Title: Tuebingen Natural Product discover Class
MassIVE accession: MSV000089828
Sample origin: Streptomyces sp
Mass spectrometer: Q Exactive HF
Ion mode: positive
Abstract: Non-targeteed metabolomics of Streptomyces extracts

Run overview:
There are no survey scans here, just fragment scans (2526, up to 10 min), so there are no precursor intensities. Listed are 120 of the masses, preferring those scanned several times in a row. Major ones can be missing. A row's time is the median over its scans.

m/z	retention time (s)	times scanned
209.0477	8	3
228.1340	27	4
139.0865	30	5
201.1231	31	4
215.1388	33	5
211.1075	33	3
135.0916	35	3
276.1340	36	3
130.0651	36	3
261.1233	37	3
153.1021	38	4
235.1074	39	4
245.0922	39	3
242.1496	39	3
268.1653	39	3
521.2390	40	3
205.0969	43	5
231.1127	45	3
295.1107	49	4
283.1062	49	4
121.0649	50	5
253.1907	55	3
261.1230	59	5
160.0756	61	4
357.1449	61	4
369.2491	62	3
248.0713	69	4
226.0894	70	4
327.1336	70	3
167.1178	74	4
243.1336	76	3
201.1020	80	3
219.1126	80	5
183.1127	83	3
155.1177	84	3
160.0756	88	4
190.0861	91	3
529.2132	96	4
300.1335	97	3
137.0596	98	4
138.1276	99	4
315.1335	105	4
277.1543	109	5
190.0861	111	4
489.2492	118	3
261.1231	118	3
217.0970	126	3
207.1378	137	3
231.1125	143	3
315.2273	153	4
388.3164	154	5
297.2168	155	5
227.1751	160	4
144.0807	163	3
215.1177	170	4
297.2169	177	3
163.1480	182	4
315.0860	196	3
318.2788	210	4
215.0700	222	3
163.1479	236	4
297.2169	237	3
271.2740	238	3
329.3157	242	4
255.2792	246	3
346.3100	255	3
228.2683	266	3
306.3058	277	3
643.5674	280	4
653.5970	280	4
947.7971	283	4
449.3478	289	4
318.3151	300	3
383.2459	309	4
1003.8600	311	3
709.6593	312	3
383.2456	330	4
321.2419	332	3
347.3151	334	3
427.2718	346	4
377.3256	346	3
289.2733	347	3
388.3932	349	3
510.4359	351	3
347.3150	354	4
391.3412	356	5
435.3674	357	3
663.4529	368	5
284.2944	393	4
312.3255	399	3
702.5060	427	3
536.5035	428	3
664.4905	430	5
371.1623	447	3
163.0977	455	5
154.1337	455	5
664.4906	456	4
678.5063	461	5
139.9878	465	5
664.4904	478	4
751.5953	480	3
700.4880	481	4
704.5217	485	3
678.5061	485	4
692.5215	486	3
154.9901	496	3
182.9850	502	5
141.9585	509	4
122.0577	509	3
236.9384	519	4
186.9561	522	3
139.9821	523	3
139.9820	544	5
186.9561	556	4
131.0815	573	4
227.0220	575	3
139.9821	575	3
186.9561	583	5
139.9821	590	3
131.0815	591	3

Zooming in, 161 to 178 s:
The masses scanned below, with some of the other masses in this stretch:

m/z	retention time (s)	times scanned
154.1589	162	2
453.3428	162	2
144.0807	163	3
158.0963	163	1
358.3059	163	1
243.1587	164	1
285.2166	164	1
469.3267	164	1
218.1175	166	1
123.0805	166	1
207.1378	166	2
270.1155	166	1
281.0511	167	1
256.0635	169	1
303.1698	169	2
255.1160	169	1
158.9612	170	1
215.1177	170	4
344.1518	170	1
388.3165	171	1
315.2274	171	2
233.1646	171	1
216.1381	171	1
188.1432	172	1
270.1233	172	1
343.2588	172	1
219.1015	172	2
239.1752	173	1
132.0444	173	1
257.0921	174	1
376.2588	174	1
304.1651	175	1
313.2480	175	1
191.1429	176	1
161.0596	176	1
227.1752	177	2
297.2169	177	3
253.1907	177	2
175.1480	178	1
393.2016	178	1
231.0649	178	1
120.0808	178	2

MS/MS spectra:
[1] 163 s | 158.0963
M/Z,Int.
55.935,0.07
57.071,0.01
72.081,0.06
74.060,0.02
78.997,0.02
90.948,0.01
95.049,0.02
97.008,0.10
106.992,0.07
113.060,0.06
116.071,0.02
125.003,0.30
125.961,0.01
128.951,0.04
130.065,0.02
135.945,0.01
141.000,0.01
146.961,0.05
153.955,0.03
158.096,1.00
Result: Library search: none. No formula scored well.

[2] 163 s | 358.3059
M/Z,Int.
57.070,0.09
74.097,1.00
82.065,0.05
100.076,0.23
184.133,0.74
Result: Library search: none. Tentative formulas, best first: C19H40N3O3+ 0.85. Top candidate: [M+H]+ of C19H39N3O3. Fragments with one fitting formula: 100.076 C5H10NO+, 82.065 C5H8N+, 74.097 C4H12N+.

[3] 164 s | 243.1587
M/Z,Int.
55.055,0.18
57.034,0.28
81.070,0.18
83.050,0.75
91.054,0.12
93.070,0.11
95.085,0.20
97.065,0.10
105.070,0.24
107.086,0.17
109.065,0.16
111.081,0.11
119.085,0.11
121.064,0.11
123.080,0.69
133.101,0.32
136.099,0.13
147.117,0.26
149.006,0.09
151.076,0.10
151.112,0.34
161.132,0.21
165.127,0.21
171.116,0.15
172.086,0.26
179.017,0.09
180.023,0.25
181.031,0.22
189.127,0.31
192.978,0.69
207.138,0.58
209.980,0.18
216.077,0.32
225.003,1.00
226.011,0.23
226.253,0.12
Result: Likely formula C13H22O4 ([M+H]+, ion C13H23O4+).

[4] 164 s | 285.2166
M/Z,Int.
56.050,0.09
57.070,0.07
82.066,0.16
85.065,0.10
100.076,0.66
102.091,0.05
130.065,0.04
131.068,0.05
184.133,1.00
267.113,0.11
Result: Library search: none. Tentative formulas, best first: C15H29N2O3+ 0.41. Fragments with one fitting formula: 100.076 C5H10NO+, 85.065 C5H9O+.

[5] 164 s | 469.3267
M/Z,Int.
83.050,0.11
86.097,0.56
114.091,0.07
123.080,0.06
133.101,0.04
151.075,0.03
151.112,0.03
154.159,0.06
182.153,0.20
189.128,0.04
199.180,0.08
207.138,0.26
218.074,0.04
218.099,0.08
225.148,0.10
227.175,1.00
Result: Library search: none. Tentative formulas, best first: C25H45N2O6+ 0.59. Fragments with one fitting formula: 154.159 C10H20N+, 123.080 C8H11O+, 114.091 C6H12NO+, 86.097 C5H12N+, 83.050 C5H7O+. Commonly read as 86.097 (leucine or isoleucine immonium), though other structures fit.

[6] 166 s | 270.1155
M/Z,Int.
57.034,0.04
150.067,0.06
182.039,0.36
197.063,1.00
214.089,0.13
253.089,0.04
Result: Likely formula C13H19NO3S ([M+H]+, ion C13H20NO3S+).

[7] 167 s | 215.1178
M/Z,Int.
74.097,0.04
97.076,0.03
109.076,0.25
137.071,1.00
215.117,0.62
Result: Likely formula C13H14N2O ([M+H]+, ion C13H15N2O+).
Chance of each structure for C13H14N2O [M+H]+:
- Butrepyrazinone, Cc1nc(Cc2ccccc2)c(=O)[nH]c1C 13%
- something else 87%

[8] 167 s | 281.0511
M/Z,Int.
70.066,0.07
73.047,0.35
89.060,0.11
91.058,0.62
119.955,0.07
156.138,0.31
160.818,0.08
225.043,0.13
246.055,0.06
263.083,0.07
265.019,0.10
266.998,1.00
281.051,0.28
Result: Likely siloxane background ion.

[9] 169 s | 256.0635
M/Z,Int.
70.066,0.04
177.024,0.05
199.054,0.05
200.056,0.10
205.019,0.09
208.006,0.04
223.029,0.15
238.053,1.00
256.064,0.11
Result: Ion formula probably C11H14NO4S+.

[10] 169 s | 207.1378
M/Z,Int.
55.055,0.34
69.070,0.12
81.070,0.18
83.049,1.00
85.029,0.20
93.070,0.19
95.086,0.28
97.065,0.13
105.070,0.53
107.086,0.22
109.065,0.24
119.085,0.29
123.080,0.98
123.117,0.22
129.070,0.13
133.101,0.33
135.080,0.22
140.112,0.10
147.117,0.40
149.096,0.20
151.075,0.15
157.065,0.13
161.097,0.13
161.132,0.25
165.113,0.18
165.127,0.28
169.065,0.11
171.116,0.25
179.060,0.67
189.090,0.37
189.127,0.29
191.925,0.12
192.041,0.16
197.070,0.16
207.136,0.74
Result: Appears at about the same time as scan 3, and together they fit one molecule, C13H22O4, as [M+H]+ there and [M+H-2H2O]+ here. Going by this scan only: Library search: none. No formula scored well. Neutral losses: H2O to 189.127, 2 H2O to 171.116, C2H2O to 165.127, C2H4O2 to 147.117. Fragments with one fitting formula: 147.117 C11H15+, 133.101 C10H13+, 123.080 C8H11O+, 105.070 C8H9+, 83.049 C5H7O+.

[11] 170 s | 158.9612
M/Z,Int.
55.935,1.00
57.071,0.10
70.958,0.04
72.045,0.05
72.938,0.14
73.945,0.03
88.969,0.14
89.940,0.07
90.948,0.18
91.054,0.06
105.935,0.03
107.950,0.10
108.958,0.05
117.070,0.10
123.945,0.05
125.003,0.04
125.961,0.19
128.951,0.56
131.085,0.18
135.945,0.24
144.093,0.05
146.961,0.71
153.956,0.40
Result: Likely inorganic or metal-containing ion.

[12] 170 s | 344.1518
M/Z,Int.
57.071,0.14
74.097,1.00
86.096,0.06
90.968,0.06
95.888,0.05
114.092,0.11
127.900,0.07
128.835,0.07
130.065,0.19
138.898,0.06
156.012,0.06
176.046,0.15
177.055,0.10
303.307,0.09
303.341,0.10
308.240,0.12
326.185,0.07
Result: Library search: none. No formula scored well. Fragments with one fitting formula: 130.065 C9H8N+, 114.092 C6H12NO+, 86.096 C5H12N+. Commonly read as 130.065 (indole methylene), though other structures fit.

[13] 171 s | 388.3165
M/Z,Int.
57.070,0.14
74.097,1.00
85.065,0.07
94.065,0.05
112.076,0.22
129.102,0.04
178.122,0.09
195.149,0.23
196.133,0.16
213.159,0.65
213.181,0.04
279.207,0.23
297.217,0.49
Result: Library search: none. Tentative formulas, best first: C20H42N3O4+ 0.12. Fragments with one fitting formula: 112.076 C6H10NO+, 94.065 C6H8N+, 85.065 C5H9O+, 74.097 C4H12N+.

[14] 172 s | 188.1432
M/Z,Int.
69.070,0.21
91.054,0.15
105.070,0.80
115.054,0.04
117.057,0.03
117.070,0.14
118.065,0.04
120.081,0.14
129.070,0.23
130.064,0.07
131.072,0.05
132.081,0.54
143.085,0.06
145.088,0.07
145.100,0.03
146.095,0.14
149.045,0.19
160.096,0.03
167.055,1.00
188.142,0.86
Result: Ion formula C13H18N+; adduct and structure open.

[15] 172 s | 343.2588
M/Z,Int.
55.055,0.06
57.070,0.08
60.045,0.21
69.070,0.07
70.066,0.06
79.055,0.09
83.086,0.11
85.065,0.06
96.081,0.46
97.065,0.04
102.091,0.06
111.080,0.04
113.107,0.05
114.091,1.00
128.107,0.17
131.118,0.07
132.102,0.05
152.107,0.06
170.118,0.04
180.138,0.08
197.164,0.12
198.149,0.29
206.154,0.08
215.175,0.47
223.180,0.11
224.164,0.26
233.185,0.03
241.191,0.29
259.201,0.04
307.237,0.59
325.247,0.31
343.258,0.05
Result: Likely formula C18H34N2O4 ([M+H]+, ion C18H35N2O4+).

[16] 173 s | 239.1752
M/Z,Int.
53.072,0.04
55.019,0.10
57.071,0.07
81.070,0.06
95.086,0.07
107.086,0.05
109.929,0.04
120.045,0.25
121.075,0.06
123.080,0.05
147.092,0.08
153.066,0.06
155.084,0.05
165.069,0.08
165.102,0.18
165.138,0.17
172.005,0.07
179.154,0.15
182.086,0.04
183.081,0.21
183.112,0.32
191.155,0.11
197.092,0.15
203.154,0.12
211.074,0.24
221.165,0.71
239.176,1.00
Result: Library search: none. No formula scored well. Neutral losses: H2O to 221.165, 2 H2O to 203.154, C4H8 to 183.112, C2H4O2 to 179.154. Fragments with one fitting formula: 165.138 C10H17N2+, 165.102 C9H13N2O+, 153.066 C7H9N2O2+, 95.086 C7H11+, 81.070 C6H9+.

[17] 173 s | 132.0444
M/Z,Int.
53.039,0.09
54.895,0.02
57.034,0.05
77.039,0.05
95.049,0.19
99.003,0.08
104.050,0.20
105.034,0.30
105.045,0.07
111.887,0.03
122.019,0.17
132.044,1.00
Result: Likely formula C8H5NO ([M+H]+, ion C8H6NO+).

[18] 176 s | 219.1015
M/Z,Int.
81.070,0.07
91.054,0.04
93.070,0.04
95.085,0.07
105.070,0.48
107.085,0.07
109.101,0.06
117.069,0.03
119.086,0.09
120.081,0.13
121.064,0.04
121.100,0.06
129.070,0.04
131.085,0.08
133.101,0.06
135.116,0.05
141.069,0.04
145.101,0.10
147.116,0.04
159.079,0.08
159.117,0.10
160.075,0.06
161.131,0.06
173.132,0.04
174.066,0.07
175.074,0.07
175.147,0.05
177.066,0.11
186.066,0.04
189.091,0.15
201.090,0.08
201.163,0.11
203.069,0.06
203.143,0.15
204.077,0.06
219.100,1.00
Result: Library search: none. No formula scored well. Neutral losses: CH2O to 189.091, C2H2O3 to 145.101, C3H2O3 to 133.101. Fragments with one fitting formula: 159.117 C12H15+, 119.086 C9H11+, 105.070 C8H9+, 95.085 C7H11+, 81.070 C6H9+.

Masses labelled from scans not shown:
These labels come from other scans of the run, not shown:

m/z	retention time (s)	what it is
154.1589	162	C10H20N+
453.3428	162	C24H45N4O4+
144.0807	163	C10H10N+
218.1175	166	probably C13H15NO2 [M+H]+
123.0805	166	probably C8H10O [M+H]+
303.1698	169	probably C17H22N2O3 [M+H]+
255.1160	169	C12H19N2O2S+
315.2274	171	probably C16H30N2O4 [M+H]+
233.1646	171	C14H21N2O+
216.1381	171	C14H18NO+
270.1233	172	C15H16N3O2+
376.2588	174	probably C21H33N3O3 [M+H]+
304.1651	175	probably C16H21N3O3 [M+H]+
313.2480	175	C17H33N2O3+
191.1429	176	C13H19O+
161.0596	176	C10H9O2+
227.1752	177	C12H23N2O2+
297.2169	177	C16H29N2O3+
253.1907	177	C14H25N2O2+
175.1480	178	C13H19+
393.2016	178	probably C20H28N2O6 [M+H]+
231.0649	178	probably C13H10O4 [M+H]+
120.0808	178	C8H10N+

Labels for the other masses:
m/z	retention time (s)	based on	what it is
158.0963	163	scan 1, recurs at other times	unlabelled (perhaps background, or a peak's tail)
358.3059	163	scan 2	unlabelled
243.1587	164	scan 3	probably C13H22O4 [M+H]+
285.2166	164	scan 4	unlabelled
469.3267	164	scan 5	unlabelled
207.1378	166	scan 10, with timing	probably [M+H-2H2O]+ of the molecule that gives 243.1587 (C13H22O4)
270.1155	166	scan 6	probably C13H19NO3S [M+H]+
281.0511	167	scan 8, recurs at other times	probably a siloxane background ion (perhaps background, or a peak's tail)
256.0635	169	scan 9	tentatively C11H14NO4S+
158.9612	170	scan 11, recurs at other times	probably an inorganic or metal-containing ion (perhaps background, or a peak's tail)
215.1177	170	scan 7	probably C13H14N2O [M+H]+
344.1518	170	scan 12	unlabelled
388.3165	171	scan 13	unlabelled
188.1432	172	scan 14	C13H18N+
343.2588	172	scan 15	probably C18H34N2O4 [M+H]+
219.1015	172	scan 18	unlabelled
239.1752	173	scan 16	unlabelled
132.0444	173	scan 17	probably C8H5NO [M+H]+
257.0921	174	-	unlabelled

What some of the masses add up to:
- At 164 s, 2 masses probably come from one molecule, C13H22O4: 243.1587 [M+H]+ and 207.1378 [M+H-2H2O]+.